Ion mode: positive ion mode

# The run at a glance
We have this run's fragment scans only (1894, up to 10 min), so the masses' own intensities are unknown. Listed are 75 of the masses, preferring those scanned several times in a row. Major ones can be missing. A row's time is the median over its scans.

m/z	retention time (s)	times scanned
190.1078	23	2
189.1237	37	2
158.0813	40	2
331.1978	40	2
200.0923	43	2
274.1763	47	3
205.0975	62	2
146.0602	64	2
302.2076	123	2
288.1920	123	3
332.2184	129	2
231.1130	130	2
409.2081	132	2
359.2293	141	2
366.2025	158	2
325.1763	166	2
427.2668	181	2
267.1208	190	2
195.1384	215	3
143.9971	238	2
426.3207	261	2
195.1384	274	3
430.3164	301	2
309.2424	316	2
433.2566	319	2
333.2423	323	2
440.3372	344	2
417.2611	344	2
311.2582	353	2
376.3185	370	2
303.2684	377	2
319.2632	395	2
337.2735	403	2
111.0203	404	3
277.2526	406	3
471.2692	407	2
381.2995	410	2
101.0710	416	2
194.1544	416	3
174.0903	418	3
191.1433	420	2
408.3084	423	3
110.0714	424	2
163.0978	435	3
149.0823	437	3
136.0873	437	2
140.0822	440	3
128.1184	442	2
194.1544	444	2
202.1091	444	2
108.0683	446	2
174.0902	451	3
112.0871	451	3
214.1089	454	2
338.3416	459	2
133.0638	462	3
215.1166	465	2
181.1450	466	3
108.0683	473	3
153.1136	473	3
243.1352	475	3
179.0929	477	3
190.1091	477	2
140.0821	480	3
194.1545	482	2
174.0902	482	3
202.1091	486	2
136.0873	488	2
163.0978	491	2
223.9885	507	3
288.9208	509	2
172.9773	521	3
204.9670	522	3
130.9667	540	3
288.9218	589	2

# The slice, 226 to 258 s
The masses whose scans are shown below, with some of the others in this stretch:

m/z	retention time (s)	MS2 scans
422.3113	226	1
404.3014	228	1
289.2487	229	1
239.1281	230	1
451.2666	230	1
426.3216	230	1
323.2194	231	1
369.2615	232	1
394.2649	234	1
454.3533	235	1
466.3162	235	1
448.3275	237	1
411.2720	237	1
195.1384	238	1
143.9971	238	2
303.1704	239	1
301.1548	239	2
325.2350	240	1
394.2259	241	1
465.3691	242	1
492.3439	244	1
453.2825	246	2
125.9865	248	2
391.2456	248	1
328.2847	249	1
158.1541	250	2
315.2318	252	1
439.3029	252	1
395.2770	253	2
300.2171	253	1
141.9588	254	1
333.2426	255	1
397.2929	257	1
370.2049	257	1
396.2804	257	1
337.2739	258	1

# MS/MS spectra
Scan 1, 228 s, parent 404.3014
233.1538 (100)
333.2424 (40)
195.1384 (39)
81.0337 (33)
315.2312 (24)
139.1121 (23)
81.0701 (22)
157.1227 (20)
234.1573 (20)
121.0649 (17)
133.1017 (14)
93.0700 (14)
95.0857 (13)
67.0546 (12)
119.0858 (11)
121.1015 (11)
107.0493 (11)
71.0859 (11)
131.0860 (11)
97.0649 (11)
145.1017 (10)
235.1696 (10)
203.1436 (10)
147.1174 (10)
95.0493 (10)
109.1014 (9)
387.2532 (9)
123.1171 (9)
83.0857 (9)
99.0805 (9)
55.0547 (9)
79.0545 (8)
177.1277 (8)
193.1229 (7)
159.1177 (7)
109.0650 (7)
Best ion formula, uncertain: C21H42NO6+. Another ion of the same compound would help confirm this. Estimated probability 0.62.
Fragment ions: 333.2424: C21H33O3+; 203.1436: C14H19O+; 195.1384: C12H19O2+; 193.1229: C12H17O2+; 177.1277: C12H17O+; 159.1177: C12H15+; 157.1227: C9H17O2+; 147.1174: C11H15+; 145.1017: C11H13+; 139.1121: C9H15O+; 133.1017: C10H13+; 131.0860: C10H11+; 123.1171: C9H15+; 121.1015: C9H13+; 121.0649: C8H9O+; 119.0858: C9H11+; 109.1014: C8H13+; 109.0650: C7H9O+; 107.0493: C7H7O+; 99.0805: C6H11O+; 97.0649: C6H9O+; 95.0857: C7H11+; 95.0493: C6H7O+; 93.0700: C7H9+; 83.0857: C6H11+; 81.0701: C6H9+; 81.0337: C5H5O+; 79.0545: C6H7+; 71.0859: C5H11+; 67.0546: C5H7+; 55.0547: C4H7+

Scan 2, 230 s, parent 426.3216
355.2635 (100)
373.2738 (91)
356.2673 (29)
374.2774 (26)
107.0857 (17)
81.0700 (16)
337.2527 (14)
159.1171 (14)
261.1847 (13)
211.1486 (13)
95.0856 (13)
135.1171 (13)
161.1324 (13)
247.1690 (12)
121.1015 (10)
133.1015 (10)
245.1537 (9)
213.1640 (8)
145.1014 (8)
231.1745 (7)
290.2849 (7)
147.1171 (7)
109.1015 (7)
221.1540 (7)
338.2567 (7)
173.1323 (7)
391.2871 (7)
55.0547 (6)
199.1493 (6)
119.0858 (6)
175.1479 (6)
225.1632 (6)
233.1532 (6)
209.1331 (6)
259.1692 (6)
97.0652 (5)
The ion is C24H44NO5+. Estimated probability 1.00. Likely class: Steroids and steroid derivatives.
Fragment ions: 373.2738: C24H37O3+ (2 H2O + NH3 lost); 355.2635: C24H35O2+; 337.2527: C24H33O+; 290.2849: C20H36N+; 233.1532: C15H21O2+; 231.1745: C16H23O+; 225.1632: C17H21+; 221.1540: C14H21O2+; 213.1640: C16H21+; 211.1486: C16H19+; 209.1331: C16H17+; 199.1493: C15H19+; 175.1479: C13H19+; 173.1323: C13H17+; 161.1324: C12H17+; 159.1171: C12H15+; 147.1171: C11H15+; 145.1014: C11H13+; 135.1171: C10H15+; 133.1015: C10H13+; 121.1015: C9H13+; 119.0858: C9H11+; 109.1015: C8H13+; 107.0857: C8H11+; 97.0652: C6H9O+; 95.0856: C7H11+; 81.0700: C6H9+; 55.0547: C4H7+

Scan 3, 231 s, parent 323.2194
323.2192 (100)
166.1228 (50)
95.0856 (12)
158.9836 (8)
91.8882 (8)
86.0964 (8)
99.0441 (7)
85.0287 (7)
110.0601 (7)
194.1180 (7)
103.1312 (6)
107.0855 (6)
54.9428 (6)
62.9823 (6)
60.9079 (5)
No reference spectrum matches. No formula scored well. Fragments with one fitting formula: 110.0601 C6H8NO+, 107.0855 C8H11+, 99.0441 C5H7O2+, 95.0856 C7H11+, 86.0964 C5H12N+, 85.0287 C4H5O2+. Often a marker: 86.0964 (leucine or isoleucine immonium); isomers are possible.

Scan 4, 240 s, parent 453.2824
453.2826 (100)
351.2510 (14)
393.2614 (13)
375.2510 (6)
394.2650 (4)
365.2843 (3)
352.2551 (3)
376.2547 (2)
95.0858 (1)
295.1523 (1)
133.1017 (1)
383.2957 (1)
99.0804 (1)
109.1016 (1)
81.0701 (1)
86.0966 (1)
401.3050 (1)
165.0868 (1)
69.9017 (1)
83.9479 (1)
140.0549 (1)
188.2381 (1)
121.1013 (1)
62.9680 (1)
Ion C23H42NaO7+, likely [M+Na]+ of C23H42O7; structure open. Estimated probability 0.95.
Fragment ions: 453.2826: C23H42NaO7+ (precursor); 393.2614: C21H38NaO5+ (C2H4O2 lost); 375.2510: C21H36NaO4+ (C2H6O3 lost); 351.2510: C19H36NaO4+; 295.1523: C14H24NaO5+; 133.1017: C10H13+; 121.1013: C9H13+; 109.1016: C8H13+; 99.0804: C6H11O+; 95.0858: C7H11+; 81.0701: C6H9+

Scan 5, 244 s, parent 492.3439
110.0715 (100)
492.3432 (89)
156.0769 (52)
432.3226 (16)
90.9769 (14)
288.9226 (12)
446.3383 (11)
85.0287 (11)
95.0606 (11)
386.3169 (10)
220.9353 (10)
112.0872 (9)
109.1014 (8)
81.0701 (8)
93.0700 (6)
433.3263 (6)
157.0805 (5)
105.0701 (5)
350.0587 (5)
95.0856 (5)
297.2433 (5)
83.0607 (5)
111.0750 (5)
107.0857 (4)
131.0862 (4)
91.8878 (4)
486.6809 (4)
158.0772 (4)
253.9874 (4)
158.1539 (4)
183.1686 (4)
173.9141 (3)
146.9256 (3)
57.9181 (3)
The ion is C27H46N3O5+. Estimated probability 0.99.
Fragment ions: 492.3432: C27H46N3O5+ (precursor); 446.3383: C26H44N3O3+ (CH2O2 lost); 432.3226: C25H42N3O3+ (C2H4O2 lost); 386.3169: C24H40N3O+; 297.2433: C18H33O3+; 156.0769: C6H10N3O2+; 131.0862: C10H11+; 112.0872: C5H10N3+; 110.0715: C5H8N3+; 109.1014: C8H13+; 107.0857: C8H11+; 105.0701: C8H9+; 95.0856: C7H11+; 95.0606: C5H7N2+; 93.0700: C7H9+; 85.0287: C4H5O2+; 83.0607: C4H7N2+; 81.0701: C6H9+

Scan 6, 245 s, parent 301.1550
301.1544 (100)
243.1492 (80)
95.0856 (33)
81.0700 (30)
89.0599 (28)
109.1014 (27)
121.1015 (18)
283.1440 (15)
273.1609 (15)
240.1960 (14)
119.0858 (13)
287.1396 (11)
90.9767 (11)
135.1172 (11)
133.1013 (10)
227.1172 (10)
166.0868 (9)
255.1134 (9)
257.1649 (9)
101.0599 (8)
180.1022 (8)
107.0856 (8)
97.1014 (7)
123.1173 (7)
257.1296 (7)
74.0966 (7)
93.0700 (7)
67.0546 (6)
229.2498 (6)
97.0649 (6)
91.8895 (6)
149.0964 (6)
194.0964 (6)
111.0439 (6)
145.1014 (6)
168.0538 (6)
Best ion formula, uncertain: C17H21N2O3+. Estimated probability 0.59.
Fragment ions: 301.1544: C17H21N2O3+ (precursor); 287.1396: C16H19N2O3+ (CH2 lost); 283.1440: C17H19N2O2+ (H2O lost); 273.1609: C16H21N2O2+ (CO lost); 257.1649: C16H21N2O+ (CO2 lost); 257.1296: C15H17N2O2+ (C2H4O lost); 255.1134: C15H15N2O2+ (C2H6O lost); 243.1492: C15H19N2O+ (C2H2O2 lost); 194.0964: C14H12N+; 180.1022: C10H14NO2+; 166.0868: C9H12NO2+; 149.0964: C10H13O+; 145.1014: C11H13+; 135.1172: C10H15+; 133.1013: C10H13+; 123.1173: C9H15+; 121.1015: C9H13+; 119.0858: C9H11+; 111.0439: C6H7O2+; 109.1014: C8H13+; 107.0856: C8H11+; 101.0599: C5H9O2+; 97.1014: C7H13+; 97.0649: C6H9O+; 95.0856: C7H11+; 93.0700: C7H9+; 81.0700: C6H9+; 74.0966: C4H12N+; 67.0546: C5H7+

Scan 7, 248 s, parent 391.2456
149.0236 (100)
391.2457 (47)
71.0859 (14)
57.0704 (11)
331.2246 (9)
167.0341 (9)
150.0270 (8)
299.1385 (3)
Ion C21H36NaO5+, likely [M+Na]+ of C21H36O5; structure open. Estimated probability 0.92.
Fragment ions: 391.2457: C21H36NaO5+ (precursor); 331.2246: C19H32NaO3+ (C2H4O2 lost); 167.0341: C8H7O4+; 149.0236: C8H5O3+; 71.0859: C5H11+; 57.0704: C4H9+
Possible structures for C21H36O5 [M+Na]+ (probability): 1,2r-diacetoxy-4r-hydroxy-n-heptadeca-16-yne, C#CCCCCCCCCCCCC(O)CC(COC(C)=O)OC(C)=O 10%; [(2R,4R)-2-acetyloxy-1-hydroxyheptadec-16-yn-4-yl] acetate, C#CCCCCCCCCCCCC(CC(CO)OC(C)=O)OC(C)=O 10%; 1,4r-diacetoxy-2r-hydroxy-n-heptadec-16-yne, C#CCCCCCCCCCCCC(CC(O)COC(C)=O)OC(C)=O 4%; other 76%

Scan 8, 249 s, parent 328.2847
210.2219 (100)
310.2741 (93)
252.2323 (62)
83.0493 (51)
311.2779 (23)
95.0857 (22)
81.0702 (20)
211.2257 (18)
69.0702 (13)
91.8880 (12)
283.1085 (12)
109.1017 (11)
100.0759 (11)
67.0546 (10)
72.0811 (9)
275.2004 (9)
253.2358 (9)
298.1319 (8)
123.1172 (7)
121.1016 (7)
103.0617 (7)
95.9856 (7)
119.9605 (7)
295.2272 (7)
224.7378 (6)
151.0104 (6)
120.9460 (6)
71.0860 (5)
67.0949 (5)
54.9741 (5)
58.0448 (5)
The ion is C19H38NO3+. Estimated probability 0.94.
Fragment ions: 310.2741: C19H36NO2+ (H2O lost); 252.2323: C16H30NO+ (C3H8O2 lost); 210.2219: C14H28N+; 123.1172: C9H15+; 121.1016: C9H13+; 109.1017: C8H13+; 100.0759: C5H10NO+; 95.0857: C7H11+; 83.0493: C5H7O+; 81.0702: C6H9+; 72.0811: C4H10N+; 71.0860: C5H11+; 69.0702: C5H9+; 67.0546: C5H7+

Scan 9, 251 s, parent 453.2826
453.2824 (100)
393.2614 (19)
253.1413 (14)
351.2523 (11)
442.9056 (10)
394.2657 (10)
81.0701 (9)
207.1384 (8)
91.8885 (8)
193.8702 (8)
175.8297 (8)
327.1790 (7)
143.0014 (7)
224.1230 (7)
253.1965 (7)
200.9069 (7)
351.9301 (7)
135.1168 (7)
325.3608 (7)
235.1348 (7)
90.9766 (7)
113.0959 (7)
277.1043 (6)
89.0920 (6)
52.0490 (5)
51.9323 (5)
Best ion formula, uncertain: C23H42NaO7+.

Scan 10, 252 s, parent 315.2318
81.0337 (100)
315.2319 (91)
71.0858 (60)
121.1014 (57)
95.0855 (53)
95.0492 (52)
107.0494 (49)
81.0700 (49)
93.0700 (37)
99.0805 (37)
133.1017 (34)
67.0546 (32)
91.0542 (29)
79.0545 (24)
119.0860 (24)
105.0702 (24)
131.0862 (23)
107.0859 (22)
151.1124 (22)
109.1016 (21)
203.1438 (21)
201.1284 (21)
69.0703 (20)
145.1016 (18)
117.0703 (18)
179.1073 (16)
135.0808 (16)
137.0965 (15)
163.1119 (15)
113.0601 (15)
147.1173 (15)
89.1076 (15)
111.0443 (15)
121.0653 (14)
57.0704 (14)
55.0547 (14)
The ion is C21H31O2+. Estimated probability 0.98.
Fragment ions: 315.2319: C21H31O2+ (precursor); 203.1438: C14H19O+; 201.1284: C14H17O+; 179.1073: C11H15O2+; 163.1119: C11H15O+; 151.1124: C10H15O+; 147.1173: C11H15+; 145.1016: C11H13+; 137.0965: C9H13O+; 135.0808: C9H11O+; 133.1017: C10H13+; 131.0862: C10H11+; 121.1014: C9H13+; 121.0653: C8H9O+; 119.0860: C9H11+; 117.0703: C9H9+; 113.0601: C6H9O2+; 111.0443: C6H7O2+; 109.1016: C8H13+; 107.0859: C8H11+; 107.0494: C7H7O+; 105.0702: C8H9+; 99.0805: C6H11O+; 95.0855: C7H11+; 95.0492: C6H7O+; 93.0700: C7H9+; 91.0542: C7H7+; 81.0700: C6H9+; 81.0337: C5H5O+; 79.0545: C6H7+; 71.0858: C5H11+; 69.0703: C5H9+; 67.0546: C5H7+; 57.0704: C4H9+; 55.0547: C4H7+

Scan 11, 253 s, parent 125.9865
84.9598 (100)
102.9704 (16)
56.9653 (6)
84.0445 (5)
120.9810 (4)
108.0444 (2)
Probably not a sample metabolite as such: calcium adduct ion, CaC3H4NO2+. Estimated probability 0.65.

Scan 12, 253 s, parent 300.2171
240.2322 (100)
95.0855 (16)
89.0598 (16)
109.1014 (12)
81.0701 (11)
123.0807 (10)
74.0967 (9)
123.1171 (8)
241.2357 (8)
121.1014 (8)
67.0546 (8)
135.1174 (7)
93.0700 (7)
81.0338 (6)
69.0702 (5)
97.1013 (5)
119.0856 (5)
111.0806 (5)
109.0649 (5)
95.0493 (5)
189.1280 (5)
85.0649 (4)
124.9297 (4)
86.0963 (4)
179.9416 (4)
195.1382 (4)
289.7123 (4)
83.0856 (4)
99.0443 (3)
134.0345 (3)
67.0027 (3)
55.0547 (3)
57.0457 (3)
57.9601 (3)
Best ion formula, uncertain: C16H30NO4+. Estimated probability 0.84.
Fragment ions: 189.1280: C13H17O+; 135.1174: C10H15+; 123.1171: C9H15+; 123.0807: C8H11O+; 121.1014: C9H13+; 119.0856: C9H11+; 111.0806: C7H11O+; 109.1014: C8H13+; 109.0649: C7H9O+; 97.1013: C7H13+; 95.0855: C7H11+; 95.0493: C6H7O+; 93.0700: C7H9+; 85.0649: C5H9O+; 81.0701: C6H9+; 81.0338: C5H5O+; 69.0702: C5H9+; 67.0546: C5H7+

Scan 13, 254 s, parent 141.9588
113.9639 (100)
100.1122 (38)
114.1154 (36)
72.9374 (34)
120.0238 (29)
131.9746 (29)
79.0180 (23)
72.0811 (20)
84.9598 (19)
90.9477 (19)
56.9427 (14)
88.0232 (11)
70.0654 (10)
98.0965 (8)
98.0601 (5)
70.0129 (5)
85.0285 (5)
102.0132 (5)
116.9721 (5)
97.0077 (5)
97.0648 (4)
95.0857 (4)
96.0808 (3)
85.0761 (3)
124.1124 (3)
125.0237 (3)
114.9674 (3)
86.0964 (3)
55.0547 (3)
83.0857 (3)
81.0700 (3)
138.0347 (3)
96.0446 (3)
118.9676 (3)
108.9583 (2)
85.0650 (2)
Likely inorganic or metal-containing ion. Estimated probability 0.80.

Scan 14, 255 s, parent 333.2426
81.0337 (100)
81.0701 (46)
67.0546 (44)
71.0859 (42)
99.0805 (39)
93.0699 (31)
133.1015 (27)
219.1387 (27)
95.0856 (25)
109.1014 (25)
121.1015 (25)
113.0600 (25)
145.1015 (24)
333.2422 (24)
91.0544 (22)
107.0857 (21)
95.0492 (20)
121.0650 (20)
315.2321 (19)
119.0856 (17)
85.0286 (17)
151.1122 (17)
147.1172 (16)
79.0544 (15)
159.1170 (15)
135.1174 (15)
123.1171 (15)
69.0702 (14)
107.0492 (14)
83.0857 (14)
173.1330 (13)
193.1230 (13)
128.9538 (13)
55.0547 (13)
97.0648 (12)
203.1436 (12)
The ion is C21H33O3+. Estimated probability 0.97.
Fragment ions: 333.2422: C21H33O3+ (precursor); 315.2321: C21H31O2+ (H2O lost); 219.1387: C14H19O2+; 203.1436: C14H19O+; 193.1230: C12H17O2+; 173.1330: C13H17+; 159.1170: C12H15+; 151.1122: C10H15O+; 147.1172: C11H15+; 145.1015: C11H13+; 135.1174: C10H15+; 133.1015: C10H13+; 123.1171: C9H15+; 121.1015: C9H13+; 121.0650: C8H9O+; 119.0856: C9H11+; 113.0600: C6H9O2+; 109.1014: C8H13+; 107.0857: C8H11+; 107.0492: C7H7O+; 99.0805: C6H11O+; 97.0648: C6H9O+; 95.0856: C7H11+; 95.0492: C6H7O+; 93.0699: C7H9+; 91.0544: C7H7+; 85.0286: C4H5O2+; 83.0857: C6H11+; 81.0701: C6H9+; 81.0337: C5H5O+; 79.0544: C6H7+; 71.0859: C5H11+; 69.0702: C5H9+; 67.0546: C5H7+; 55.0547: C4H7+

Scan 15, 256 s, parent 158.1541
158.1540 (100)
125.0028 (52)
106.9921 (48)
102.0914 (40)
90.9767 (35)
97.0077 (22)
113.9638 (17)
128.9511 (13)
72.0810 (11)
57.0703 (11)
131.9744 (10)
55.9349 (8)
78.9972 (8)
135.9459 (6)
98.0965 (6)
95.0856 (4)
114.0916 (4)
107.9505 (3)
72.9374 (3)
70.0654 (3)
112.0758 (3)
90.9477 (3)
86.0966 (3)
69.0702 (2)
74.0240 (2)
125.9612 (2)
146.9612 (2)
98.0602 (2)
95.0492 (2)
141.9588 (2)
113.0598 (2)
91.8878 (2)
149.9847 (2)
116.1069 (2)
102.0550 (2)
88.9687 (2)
The ion is C9H20NO+. Some main peaks are unassigned, so the spectrum may be mixed.

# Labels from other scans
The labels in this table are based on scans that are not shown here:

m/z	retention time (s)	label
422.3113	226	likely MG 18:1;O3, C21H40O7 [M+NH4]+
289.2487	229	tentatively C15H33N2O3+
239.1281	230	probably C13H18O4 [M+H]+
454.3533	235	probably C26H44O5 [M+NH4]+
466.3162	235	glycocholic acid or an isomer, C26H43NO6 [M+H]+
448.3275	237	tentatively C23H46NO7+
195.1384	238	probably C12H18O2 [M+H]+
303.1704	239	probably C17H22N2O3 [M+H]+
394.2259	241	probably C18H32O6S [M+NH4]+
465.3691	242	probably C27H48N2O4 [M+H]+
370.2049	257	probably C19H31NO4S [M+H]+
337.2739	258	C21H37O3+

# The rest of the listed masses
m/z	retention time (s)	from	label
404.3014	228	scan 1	tentatively C21H42NO6+
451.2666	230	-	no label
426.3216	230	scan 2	C24H44NO5+
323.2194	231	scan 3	no label
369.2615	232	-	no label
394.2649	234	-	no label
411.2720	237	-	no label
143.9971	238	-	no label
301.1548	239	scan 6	tentatively C17H21N2O3+
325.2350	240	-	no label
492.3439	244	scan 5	C27H46N3O5+
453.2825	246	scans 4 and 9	probably C23H42O7 [M+Na]+
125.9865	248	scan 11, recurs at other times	probably a calcium adduct ion (perhaps background, or a peak's tail)
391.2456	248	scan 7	probably C21H36O5 [M+Na]+
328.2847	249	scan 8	C19H38NO3+
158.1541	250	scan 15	probably C9H20NO+ (the spectrum may be mixed)
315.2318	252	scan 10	C21H31O2+
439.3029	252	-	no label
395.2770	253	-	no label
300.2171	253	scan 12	tentatively C16H30NO4+
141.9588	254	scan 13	probably an inorganic or metal-containing ion
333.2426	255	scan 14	C21H33O3+
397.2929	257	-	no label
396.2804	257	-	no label